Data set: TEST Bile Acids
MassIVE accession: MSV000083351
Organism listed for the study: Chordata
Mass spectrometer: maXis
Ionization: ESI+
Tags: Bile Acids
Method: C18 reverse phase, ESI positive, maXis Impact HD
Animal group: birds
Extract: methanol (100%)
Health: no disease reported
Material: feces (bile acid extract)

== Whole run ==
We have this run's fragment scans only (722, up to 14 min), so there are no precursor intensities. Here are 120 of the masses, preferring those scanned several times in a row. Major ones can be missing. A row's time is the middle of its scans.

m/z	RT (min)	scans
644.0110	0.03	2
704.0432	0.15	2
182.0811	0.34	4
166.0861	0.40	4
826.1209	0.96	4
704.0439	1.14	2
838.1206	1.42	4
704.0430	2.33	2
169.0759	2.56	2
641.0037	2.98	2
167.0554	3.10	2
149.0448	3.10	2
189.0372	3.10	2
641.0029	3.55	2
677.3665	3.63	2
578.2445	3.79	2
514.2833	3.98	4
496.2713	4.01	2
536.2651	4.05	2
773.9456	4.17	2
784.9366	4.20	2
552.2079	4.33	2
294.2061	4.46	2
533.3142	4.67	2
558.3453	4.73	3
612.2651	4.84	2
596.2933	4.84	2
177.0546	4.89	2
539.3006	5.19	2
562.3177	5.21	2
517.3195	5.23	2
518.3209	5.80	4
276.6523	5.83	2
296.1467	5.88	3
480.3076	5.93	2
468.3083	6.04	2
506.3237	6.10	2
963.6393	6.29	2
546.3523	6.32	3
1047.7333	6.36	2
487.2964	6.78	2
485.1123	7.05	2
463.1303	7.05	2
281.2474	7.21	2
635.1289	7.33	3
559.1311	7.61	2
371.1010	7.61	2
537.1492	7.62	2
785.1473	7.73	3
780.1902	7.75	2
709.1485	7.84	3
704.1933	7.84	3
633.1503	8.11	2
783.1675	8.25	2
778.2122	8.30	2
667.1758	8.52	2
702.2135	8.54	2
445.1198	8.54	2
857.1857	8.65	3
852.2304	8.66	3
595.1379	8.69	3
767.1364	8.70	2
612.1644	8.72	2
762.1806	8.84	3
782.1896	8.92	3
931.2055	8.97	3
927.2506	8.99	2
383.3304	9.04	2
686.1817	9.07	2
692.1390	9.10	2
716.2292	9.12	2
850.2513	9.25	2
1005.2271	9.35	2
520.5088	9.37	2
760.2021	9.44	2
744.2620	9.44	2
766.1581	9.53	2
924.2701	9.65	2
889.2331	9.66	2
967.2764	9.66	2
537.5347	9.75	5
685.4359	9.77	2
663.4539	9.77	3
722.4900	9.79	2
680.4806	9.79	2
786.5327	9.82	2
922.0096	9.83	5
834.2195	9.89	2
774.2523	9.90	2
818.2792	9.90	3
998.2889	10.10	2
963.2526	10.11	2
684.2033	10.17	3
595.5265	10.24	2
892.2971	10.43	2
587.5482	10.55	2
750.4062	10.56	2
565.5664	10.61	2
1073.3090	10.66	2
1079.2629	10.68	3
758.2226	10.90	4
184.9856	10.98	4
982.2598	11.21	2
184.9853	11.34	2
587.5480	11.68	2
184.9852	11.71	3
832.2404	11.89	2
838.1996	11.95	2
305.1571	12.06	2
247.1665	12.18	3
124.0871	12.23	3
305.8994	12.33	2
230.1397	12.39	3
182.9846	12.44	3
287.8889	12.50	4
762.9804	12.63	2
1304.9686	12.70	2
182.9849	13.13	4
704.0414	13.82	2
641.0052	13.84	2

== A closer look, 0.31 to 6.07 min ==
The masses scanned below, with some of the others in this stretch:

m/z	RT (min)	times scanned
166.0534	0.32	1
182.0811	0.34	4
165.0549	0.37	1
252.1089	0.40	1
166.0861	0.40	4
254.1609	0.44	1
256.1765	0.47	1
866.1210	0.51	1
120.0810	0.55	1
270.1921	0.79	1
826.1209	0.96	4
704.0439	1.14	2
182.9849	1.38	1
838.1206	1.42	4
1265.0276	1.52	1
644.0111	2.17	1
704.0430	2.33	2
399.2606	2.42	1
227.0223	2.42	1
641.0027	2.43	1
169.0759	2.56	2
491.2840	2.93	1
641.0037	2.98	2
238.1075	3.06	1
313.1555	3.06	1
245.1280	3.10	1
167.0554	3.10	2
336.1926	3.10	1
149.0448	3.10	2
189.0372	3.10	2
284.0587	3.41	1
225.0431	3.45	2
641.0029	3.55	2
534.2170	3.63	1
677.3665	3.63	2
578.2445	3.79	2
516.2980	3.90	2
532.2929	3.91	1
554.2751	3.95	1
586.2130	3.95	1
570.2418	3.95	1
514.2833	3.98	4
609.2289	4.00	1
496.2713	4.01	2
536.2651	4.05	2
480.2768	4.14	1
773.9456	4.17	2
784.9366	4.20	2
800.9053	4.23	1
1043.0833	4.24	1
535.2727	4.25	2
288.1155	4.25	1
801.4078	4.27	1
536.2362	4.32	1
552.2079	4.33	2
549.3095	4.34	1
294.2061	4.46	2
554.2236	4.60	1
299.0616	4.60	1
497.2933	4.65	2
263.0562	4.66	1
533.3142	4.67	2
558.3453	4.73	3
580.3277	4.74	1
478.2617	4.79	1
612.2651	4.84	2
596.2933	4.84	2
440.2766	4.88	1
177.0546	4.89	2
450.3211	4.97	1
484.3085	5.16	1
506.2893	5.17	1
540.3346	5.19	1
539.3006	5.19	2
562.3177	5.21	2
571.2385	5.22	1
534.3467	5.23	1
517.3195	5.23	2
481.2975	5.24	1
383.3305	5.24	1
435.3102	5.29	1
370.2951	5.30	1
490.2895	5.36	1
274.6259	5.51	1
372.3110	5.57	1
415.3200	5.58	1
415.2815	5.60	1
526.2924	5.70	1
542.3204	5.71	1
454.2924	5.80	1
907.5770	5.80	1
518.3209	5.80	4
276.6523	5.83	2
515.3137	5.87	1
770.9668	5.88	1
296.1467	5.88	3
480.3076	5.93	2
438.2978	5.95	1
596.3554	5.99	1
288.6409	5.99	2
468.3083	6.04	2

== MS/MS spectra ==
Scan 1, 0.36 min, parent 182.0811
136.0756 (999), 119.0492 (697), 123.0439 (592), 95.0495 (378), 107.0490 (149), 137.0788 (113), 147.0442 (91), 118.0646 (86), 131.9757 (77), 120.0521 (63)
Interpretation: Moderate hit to Tyrosine, NC(Cc1ccc(O)cc1)C(=O)O; C9H11NO3 as [M+H]+. The formula is firmer than the structure. Ambiguous: o-Tyrosine (NC(Cc1ccccc1O)C(=O)O) fits too. Belongs to Organic acids and derivatives / Carboxylic acids and derivatives.

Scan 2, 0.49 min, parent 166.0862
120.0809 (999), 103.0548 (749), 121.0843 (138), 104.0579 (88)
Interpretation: C9H11NO2, seen as [M+H]+; assigned to Phenylalanine, NC(Cc1ccccc1)C(=O)O. Confidence 0.92. Likely class: Carboxylic acids and derivatives.
Candidates for C9H11NO2 [M+H]+, with the chance of each:
0.92 Phenylalanine, NC(Cc1ccccc1)C(=O)O
0.08 none of these

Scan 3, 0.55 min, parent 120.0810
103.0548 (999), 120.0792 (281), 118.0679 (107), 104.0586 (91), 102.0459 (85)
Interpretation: The ion is C8H10N+. May be an in-source fragment. Confidence 1.00.

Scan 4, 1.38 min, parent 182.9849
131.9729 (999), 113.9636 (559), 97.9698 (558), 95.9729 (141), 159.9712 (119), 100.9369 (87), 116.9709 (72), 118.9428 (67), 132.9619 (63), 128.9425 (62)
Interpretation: Likely inorganic or metal-containing ion. Confidence 0.80.

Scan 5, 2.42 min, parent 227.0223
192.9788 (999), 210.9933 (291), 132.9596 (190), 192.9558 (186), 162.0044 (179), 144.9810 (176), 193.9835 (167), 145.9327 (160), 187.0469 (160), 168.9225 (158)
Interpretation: Likely inorganic or metal-containing ion. Confidence 0.65.

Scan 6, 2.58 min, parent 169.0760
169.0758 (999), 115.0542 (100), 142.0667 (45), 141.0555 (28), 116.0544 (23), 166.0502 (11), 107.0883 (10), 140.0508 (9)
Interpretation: The ion is C11H9N2+. A better scan would help confirm this.

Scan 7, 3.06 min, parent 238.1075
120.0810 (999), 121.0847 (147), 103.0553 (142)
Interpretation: Low-mass fragments fit 120.0810 C8H10N+. Formula candidates: C12H16NO4+, score 0.82. The first would be C12H15NO4 as [M+H]+. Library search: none.

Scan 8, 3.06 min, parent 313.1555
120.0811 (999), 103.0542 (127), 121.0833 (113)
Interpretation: Low-mass fragments fit 120.0811 C8H10N+, 103.0542 C8H7+. Formula candidates: C18H21N2O3+, score 0.25. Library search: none.

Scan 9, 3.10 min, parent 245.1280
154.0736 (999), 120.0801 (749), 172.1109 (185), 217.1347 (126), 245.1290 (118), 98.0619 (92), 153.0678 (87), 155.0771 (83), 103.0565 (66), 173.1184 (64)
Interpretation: Low-mass fragments fit 120.0801 C8H10N+. Formula candidates: C14H17N2O2+, score 0.55. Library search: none.

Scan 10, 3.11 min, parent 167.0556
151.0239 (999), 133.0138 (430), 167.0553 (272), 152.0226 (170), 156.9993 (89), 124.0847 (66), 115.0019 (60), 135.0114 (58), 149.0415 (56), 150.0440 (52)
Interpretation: Formula candidates: C6H15OS2+, score 0.48. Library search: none.

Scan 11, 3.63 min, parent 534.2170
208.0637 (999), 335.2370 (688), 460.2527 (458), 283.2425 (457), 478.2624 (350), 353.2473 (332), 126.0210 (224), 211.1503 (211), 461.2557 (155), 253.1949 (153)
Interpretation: Formula: undetermined. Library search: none.

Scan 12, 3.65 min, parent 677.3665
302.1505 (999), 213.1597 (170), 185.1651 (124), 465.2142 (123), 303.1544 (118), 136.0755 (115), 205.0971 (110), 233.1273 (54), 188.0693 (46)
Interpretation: Ion C36H49N6O7+, likely [M+H]+ of C36H48N6O7; structure open. Confidence 0.97. Likely class: Polypeptides.
Candidates for C36H48N6O7 [M+H]+, with the chance of each:
0.20 CCC(C)C(N)C(=O)NC(C(=O)NC(Cc1ccc(O)cc1)C(=O)N1CCCC1C(=O)NC(Cc1c[nH]c2ccccc12)C(=O)O)C(C)C
0.13 CCC(C)C(NC(=O)C(N)C(C)C)C(=O)NC(Cc1ccc(O)cc1)C(=O)N1CCCC1C(=O)NC(Cc1c[nH]c2ccccc12)C(=O)O (in silico)
0.67 none of these

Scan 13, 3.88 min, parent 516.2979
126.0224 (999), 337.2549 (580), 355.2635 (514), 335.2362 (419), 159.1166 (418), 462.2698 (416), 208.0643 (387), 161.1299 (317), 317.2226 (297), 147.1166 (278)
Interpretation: Ion C26H46NO7S+, likely [M+H]+ of C26H45NO7S; structure open. Confidence 0.94.

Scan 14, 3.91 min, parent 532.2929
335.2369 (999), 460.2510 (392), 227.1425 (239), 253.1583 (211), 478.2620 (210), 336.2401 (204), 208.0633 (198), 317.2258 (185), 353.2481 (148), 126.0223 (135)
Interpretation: Ion C26H46NO8S+, likely [M+H]+ of C26H45NO8S; structure open. Confidence 0.99. Likely class: Steroids and steroid derivatives.
Candidates for C26H45NO8S [M+H]+, with the chance of each:
0.04 CC(CCC(=O)NCCS(=O)(=O)O)C1CCC2(O)C3C(O)CC4CC(O)CC(O)C4(C)C3CCC12C
0.03 CC(CCC(=O)NCCS(=O)(=O)O)C1CCC2C3C(O)C(O)C4CC(O)CCC4(C)C3CC(O)C12C (in silico)
0.03 CC(CCC(=O)NCCS(=O)(=O)O)C1CCC2C3C(O)CC4CC(O)CC(O)C4(C)C3CC(O)C12C (in silico)
0.90 none of these

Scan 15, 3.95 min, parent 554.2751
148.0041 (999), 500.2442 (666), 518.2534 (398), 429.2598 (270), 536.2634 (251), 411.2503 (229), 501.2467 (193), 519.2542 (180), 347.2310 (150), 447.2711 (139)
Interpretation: Elutes with scan 14, and the two masses fit one molecule, C26H45NO8S, as [M+H]+ there and [M+Na]+ here. So this ion is probably C26H45NNaO8S+.

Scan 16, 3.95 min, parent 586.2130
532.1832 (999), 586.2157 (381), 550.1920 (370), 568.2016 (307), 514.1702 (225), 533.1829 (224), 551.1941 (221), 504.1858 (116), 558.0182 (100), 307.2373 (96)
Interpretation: C27H31F2N7O4P+ fits the precursor's mass; [M+H]+ of C27H30F2N7O4P. Structure not assigned.

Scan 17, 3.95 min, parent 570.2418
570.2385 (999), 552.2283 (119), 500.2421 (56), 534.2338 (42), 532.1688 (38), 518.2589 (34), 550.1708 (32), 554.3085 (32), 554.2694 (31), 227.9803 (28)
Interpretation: Formula: undetermined. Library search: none.

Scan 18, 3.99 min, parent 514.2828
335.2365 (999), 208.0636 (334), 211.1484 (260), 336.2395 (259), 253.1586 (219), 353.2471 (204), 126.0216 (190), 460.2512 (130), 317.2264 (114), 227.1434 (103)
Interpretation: Appears at about the same time as scan 14, and the two masses fit one molecule, C26H45NO8S, as [M+H]+ there and [M+H-H2O]+ here. So this ion is probably C26H44NO7S+.
Candidates for C26H43NO7S [M+H]+, with the chance of each:
0.49 7-oxo-taurodeoxycholate, CC(CCC(=O)NCCS(=O)(=O)O)C1CCC2C3C(=O)CC4CC(O)CCC4(C)C3CC(O)C12C
0.03 CC(CCC(=O)NCCS(=O)(=O)O)C1CCC23C4C(CC(O)C12C)C1(C)CCC(O)CC1CC43O
0.48 none of these

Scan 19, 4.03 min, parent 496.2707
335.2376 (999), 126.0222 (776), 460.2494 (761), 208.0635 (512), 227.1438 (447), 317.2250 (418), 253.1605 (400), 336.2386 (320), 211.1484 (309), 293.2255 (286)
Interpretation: The ion is C26H42NO6S+. Confidence 1.00. Likely class: Steroids and steroid derivatives.

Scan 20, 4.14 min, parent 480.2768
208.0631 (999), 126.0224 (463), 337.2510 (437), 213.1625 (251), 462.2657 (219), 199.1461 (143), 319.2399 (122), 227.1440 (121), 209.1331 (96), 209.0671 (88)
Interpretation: The ion is C26H42NO5S+. Confidence 1.00. Likely class: Steroids and steroid derivatives.

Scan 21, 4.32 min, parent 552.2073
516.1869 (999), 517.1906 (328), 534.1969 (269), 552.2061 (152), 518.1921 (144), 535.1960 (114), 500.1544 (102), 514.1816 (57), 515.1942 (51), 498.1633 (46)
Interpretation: Neutral losses: H2O to 534.1969, 2 H2O to 516.1869. Formula: undetermined. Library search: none.

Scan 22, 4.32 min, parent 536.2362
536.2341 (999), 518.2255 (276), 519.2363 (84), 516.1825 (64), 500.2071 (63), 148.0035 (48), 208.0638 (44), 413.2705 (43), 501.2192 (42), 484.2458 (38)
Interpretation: Neutral losses: H2O to 518.2255. Best ion formula, uncertain: C27H35N3NaO7+. Confidence 0.54.

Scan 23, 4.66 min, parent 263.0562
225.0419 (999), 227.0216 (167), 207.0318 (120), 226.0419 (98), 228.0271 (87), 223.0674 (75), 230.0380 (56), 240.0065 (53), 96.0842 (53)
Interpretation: Likely siloxane background ion. Confidence 0.95.

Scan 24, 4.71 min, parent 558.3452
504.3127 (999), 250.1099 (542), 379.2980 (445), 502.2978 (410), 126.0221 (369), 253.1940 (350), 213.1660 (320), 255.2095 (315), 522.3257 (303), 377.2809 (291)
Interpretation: Neutral losses: 3 H2O to 504.3127. [M+H]+ of C29H51NO7S; a weak lead is CC(CCCC(C)C1CCC2C3C(O)CC4CC(O)CCC4(C)C3CC(O)C12C)C(=O)NCCS(=O)(=O)O or something close to it. Confidence 0.52. Likely class: Steroids and steroid derivatives.
Candidates for C29H51NO7S [M+H]+, with the chance of each:
0.44 CC(CCCC(C)C1CCC2C3C(O)CC4CC(O)CCC4(C)C3CC(O)C12C)C(=O)NCCS(=O)(=O)O
0.56 none of these

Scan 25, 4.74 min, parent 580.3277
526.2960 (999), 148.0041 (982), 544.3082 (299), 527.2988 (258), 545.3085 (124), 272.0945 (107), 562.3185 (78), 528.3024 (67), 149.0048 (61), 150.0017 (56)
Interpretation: Elutes with scan 24, and the two masses fit one molecule, C29H51NO7S, as [M+H]+ there and [M+Na]+ here. That would make the ion C29H51NNaO7S+.

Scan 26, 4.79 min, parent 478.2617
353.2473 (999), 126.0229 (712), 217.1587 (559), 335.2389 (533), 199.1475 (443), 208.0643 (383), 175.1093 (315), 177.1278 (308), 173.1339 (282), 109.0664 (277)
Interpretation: Ion C26H40NO5S+, likely [M+H]+ of C26H39NO5S; structure open. Confidence 0.90. Likely class: Steroids and steroid derivatives.
Candidates, with the chance of each:
0.17 CC(CCC(=O)NCCS(=O)(=O)O)C1CCC2C3C=CC4=CC(=O)CCC4(C)C3CCC12C as [M+H]+ (in silico)
0.06 CC(CCC(=O)NCCS(=O)(=O)O)C1CCC2C3C(O)CC4=CC(=O)CCC4(C)C3CCC12C as [M+H-H2O]+
0.77 none of these

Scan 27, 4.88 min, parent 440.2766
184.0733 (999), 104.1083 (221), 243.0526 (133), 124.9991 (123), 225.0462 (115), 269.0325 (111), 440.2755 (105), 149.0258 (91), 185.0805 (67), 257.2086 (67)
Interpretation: LPC 12:0, C20H42NO7P, [M+H]+; lysophosphatidylcholine by its class-specific fragments. The spectrum gives chain length, not branching or attachment site.

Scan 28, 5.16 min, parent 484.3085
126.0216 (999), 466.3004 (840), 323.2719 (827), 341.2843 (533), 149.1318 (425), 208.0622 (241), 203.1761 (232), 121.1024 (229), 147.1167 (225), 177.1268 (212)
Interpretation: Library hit: Taurolithocholic acid; C26H45NO5S; [M+H]+; CC(CCC(=O)NCCS(=O)(=O)O)C1CCC2C3CCC4CC(O)CCC4(C)C3CCC12C. Could also be CC(CCC(=O)NCCS(=O)(=O)O)C1CCC2C3CCC4CCCCC4(C)C3CC(O)C12C. Compound class: Lipids and lipid-like molecules / Steroids and steroid derivatives.

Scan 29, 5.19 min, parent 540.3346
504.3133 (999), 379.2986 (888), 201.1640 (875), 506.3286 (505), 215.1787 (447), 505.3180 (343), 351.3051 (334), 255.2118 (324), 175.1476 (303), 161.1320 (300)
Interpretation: The ion is C29H50NO6S+. Confidence 0.97. Likely class: Steroids and steroid derivatives.

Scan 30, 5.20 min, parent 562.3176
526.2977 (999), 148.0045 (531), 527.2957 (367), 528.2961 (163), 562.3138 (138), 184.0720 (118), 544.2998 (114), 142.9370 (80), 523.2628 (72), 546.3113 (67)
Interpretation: Neutral losses: 2 H2O to 526.2977. Best ion formula, uncertain: C29H49NNaO6S+.

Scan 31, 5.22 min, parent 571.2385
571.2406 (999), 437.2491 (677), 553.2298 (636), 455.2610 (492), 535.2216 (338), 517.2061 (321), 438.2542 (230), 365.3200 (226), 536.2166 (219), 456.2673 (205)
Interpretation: Neutral losses: 3 H2O to 517.2061. Formula: undetermined. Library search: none.

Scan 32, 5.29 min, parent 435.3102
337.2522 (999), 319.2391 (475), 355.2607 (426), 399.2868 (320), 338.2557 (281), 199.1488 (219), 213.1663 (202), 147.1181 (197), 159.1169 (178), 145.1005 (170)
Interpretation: Best ion formula, uncertain: C26H43O5+.

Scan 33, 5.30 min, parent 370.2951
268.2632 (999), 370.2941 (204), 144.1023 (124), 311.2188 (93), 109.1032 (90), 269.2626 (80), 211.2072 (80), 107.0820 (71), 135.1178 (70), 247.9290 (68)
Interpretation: Tentatively the lipid CAR 14:1 (C21H40NO4, [M]+). A better scan would help confirm this. Confidence 0.60.

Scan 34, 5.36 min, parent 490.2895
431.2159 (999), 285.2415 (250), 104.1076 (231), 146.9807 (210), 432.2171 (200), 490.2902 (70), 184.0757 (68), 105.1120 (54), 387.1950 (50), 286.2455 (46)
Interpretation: Neutral losses: C3H9N to 431.2159. Tentatively the lipid LPC 14:0 (C22H46NO7P, [M+Na]+). Confidence 0.69.

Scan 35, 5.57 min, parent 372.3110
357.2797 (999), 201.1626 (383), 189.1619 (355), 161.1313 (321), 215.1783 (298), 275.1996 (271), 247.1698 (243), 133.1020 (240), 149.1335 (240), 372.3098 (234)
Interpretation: The ion is C21H42NO4+. A better scan would help confirm this. Some main peaks are unassigned, so the spectrum may be mixed.

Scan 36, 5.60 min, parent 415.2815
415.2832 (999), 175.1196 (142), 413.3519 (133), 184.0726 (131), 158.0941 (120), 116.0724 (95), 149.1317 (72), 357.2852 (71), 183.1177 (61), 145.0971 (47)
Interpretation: Low-mass fragments fit 145.0971 C6H13N2O2+. Formula: undetermined. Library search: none.

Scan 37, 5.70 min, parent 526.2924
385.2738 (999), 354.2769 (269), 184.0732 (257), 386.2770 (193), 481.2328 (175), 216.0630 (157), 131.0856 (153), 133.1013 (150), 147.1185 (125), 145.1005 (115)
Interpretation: Neutral losses: C2H8NO4P to 385.2738. Best ion formula, uncertain: C27H45NO7P+. Confidence 0.89. Likely class: Glycerophospholipids.

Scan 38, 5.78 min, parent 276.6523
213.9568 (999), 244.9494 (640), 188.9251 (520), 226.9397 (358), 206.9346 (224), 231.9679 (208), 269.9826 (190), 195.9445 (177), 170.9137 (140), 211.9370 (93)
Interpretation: Likely inorganic or metal-containing ion. Confidence 0.65.

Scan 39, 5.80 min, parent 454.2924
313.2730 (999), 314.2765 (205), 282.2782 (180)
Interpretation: Lipid: LPE 16:0 (C21H44NO7P, [M+H]+). Branching and the place of the chain on the backbone are not determined.

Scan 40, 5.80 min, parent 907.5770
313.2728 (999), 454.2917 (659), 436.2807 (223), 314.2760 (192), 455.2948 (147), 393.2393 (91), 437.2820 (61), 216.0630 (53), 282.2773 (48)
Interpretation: Elutes with scan 39, and the two masses fit one molecule, C21H44NO7P, as [M+H]+ there and [2M+H]+ here. That would make the ion C42H89N2O14P2+.

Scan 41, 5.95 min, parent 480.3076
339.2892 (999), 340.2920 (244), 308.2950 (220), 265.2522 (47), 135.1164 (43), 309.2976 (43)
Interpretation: LPE 18:1, C23H46NO7P, [M+H]+; lysophosphatidylethanolamine by its class-specific fragments.

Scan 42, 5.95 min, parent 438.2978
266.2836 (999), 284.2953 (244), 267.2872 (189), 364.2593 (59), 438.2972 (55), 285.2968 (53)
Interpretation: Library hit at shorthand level: LPE O-16:1 | C21H44NO6P | [M+H]+. The chain is known only by its carbons and double bonds.

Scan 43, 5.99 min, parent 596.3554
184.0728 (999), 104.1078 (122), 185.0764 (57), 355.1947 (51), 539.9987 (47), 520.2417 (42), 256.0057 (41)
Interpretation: Best ion formula, uncertain: C28H55NO10P+. Confidence 0.80. Likely class: Glycerophospholipids.

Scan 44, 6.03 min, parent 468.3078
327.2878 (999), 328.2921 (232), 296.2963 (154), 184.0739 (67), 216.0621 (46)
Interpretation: Neutral losses: C2H8NO4P to 327.2878. The ion is C22H47NO7P+.

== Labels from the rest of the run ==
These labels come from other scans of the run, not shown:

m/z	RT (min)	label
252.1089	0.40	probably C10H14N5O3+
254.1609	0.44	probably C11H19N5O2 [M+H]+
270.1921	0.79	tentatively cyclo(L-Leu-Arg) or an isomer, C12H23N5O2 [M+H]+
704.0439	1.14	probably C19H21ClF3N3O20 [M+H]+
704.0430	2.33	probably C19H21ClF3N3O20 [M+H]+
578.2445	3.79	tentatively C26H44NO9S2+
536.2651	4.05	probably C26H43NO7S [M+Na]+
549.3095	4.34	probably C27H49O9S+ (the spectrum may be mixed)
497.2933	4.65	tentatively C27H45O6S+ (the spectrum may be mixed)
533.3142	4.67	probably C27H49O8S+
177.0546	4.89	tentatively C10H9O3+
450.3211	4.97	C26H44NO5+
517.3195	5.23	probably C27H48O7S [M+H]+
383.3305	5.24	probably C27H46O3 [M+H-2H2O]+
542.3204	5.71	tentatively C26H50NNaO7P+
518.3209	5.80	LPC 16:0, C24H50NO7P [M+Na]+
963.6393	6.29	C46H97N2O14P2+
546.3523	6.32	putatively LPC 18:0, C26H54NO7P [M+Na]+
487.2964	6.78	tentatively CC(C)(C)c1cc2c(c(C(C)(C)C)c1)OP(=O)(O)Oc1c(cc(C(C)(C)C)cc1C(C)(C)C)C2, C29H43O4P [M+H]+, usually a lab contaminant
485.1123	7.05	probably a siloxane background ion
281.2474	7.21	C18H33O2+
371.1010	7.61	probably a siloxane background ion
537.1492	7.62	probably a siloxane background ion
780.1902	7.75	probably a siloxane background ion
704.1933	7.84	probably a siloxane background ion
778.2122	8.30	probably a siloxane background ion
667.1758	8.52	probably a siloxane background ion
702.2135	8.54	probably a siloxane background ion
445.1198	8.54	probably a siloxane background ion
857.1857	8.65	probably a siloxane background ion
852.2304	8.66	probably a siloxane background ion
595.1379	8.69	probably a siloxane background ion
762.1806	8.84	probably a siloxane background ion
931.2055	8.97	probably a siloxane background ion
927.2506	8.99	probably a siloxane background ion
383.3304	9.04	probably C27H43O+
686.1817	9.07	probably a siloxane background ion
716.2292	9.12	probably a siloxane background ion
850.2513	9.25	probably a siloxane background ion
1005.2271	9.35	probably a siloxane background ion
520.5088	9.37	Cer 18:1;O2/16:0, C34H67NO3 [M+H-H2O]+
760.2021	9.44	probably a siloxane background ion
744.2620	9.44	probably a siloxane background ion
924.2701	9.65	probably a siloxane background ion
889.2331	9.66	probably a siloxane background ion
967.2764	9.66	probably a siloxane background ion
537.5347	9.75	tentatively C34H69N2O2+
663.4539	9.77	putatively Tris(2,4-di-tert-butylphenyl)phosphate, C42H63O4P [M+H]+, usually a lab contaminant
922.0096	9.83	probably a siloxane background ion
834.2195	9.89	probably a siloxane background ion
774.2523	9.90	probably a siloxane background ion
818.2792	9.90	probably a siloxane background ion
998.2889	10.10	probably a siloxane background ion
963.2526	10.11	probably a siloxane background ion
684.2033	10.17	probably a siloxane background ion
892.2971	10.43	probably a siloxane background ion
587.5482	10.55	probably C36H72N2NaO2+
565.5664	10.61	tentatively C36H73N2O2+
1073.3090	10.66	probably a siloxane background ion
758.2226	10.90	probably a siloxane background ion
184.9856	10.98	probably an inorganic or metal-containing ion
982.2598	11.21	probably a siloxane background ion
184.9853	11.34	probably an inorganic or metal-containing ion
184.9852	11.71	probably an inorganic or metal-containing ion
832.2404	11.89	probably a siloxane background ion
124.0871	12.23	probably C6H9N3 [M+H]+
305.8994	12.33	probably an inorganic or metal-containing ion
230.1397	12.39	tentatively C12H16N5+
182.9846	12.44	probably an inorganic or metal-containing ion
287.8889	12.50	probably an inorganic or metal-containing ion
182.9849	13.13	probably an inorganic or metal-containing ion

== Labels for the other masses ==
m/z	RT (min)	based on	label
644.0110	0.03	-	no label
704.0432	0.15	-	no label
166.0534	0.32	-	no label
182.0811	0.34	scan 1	tentatively Tyrosine or an isomer, C9H11NO3 [M+H]+
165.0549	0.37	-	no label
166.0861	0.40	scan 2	Phenylalanine, C9H11NO2 [M+H]+
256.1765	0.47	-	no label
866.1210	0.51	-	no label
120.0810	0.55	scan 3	C8H10N+
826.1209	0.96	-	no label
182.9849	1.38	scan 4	probably an inorganic or metal-containing ion
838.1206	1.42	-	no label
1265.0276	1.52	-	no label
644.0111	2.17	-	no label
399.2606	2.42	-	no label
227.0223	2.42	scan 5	probably an inorganic or metal-containing ion
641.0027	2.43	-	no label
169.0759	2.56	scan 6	probably C11H9N2+
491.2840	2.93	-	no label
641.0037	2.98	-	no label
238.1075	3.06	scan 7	no label
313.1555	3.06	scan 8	no label
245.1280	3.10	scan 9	no label
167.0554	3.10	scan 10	no label
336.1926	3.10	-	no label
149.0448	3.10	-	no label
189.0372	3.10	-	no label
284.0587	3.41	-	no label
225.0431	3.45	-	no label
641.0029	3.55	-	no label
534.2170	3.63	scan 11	no label
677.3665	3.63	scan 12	probably C36H48N6O7 [M+H]+
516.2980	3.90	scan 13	probably C26H45NO7S [M+H]+
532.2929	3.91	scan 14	probably C26H45NO8S [M+H]+
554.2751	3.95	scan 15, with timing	probably [M+Na]+ of the molecule that gives 532.2929 (C26H45NO8S)
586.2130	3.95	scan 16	probably C27H30F2N7O4P [M+H]+
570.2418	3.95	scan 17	no label
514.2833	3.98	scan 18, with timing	probably [M+H-H2O]+ of the molecule that gives 532.2929 (C26H45NO8S)
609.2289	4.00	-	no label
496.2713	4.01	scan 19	C26H42NO6S+
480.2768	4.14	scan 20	C26H42NO5S+
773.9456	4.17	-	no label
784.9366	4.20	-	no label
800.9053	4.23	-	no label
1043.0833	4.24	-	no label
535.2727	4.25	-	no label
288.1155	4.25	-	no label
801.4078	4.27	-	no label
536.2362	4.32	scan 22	tentatively C27H35N3NaO7+
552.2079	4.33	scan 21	no label
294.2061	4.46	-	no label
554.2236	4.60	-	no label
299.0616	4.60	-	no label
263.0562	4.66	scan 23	probably a siloxane background ion
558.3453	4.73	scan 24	tentatively CC(CCCC(C)C1CCC2C3C(O)CC4CC(O)CCC4(C)C3CC(O)C12C)C(=O)NCCS(=O)(=O)O or an isomer, C29H51NO7S [M+H]+
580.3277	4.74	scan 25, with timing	probably [M+Na]+ of the molecule that gives 558.3453 (C29H51NO7S)
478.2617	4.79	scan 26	probably C26H39NO5S [M+H]+
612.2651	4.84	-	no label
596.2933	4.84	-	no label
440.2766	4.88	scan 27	LPC 12:0, C20H42NO7P [M+H]+
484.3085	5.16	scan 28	putatively Taurolithocholic acid or an isomer, C26H45NO5S [M+H]+
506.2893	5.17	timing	probably [M+Na]+ of the molecule that gives 484.3085 (putatively Taurolithocholic acid or an isomer)
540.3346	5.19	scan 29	C29H50NO6S+
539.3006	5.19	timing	probably [M+Na]+ of the molecule that gives 517.3195 (C27H48O7S)
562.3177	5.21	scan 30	tentatively C29H49NNaO6S+
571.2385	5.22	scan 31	no label
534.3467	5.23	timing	probably [M+NH4]+ of the molecule that gives 517.3195 (C27H48O7S)
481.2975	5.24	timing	probably [M+H-2H2O]+ of the molecule that gives 517.3195 (C27H48O7S)
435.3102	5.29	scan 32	tentatively C26H43O5+
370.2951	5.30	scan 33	tentatively CAR 14:1, C21H40NO4 [M]+
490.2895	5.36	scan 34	tentatively LPC 14:0, C22H46NO7P [M+Na]+
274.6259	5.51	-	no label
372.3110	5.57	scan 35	probably C21H42NO4+ (the spectrum may be mixed)
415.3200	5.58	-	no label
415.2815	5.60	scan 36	no label
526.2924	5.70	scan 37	tentatively C27H45NO7P+
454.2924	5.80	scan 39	LPE 16:0, C21H44NO7P [M+H]+
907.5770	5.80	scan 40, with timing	probably [2M+H]+ of the molecule that gives 454.2924 (LPE 16:0)
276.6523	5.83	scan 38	probably an inorganic or metal-containing ion
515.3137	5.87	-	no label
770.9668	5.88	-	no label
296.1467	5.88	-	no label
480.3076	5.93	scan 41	LPE 18:1, C23H46NO7P [M+H]+
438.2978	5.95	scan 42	putatively LPE O-16:1, C21H44NO6P [M+H]+
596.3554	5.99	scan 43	tentatively C28H55NO10P+
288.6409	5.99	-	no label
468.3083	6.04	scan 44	probably C22H47NO7P+
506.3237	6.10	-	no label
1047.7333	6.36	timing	probably [2M+H]+ of the molecule that gives 546.3523 (putatively LPC 18:0)
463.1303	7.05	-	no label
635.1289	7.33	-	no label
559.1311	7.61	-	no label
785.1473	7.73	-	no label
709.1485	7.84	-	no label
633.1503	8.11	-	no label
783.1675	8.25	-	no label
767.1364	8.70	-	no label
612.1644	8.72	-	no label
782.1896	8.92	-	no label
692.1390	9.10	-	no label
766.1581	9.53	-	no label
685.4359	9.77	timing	probably [M+Na]+ of the molecule that gives 663.4539 (putatively Tris(2,4-di-tert-butylphenyl)phosphate), usually a lab contaminant
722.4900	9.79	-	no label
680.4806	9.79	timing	probably [M+NH4]+ of the molecule that gives 663.4539 (putatively Tris(2,4-di-tert-butylphenyl)phosphate), usually a lab contaminant
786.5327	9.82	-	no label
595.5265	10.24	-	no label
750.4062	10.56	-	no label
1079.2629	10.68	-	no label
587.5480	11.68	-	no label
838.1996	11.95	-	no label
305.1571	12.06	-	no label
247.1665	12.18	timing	probably [2M+H]+ of the molecule that gives 124.0871 (C6H9N3)
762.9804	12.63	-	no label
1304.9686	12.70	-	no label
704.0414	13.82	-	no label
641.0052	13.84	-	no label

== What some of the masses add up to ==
- At 3.91 min, 3 masses probably come from one molecule, C26H45NO8S: 532.2929 [M+H]+, 554.2751 [M+Na]+ and 514.2833 [M+H-H2O]+.
- At 4.73 min, 2 masses probably come from one molecule, tentatively CC(CCCC(C)C1CCC2C3C(O)CC4CC(O)CCC4(C)C3CC(O)C12C)C(=O)NCCS(=O)(=O)O or an isomer (C29H51NO7S): 558.3453 [M+H]+ and 580.3277 [M+Na]+.
- At 5.16 min, 2 masses probably come from one molecule, putatively Taurolithocholic acid or an isomer (C26H45NO5S): 484.3085 [M+H]+ and 506.2893 [M+Na]+.
- At 5.23 min, 4 masses probably come from one molecule, C27H48O7S: 517.3195 [M+H]+, 539.3006 [M+Na]+, 534.3467 [M+NH4]+ and 481.2975 [M+H-2H2O]+.
- At 5.80 min, 2 masses probably come from one molecule, LPE 16:0 (C21H44NO7P): 454.2924 [M+H]+ and 907.5770 [2M+H]+.
- At 6.32 min, 2 masses probably come from one molecule, putatively LPC 18:0 (C26H54NO7P): 546.3523 [M+Na]+ and 1047.7333 [2M+H]+.
- At 9.77 min, 3 masses probably come from one molecule, putatively Tris(2,4-di-tert-butylphenyl)phosphate (C42H63O4P), usually a lab contaminant: 663.4539 [M+H]+, 685.4359 [M+Na]+ and 680.4806 [M+NH4]+.
- At 12.23 min, 2 masses probably come from one molecule, C6H9N3: 124.0871 [M+H]+ and 247.1665 [2M+H]+.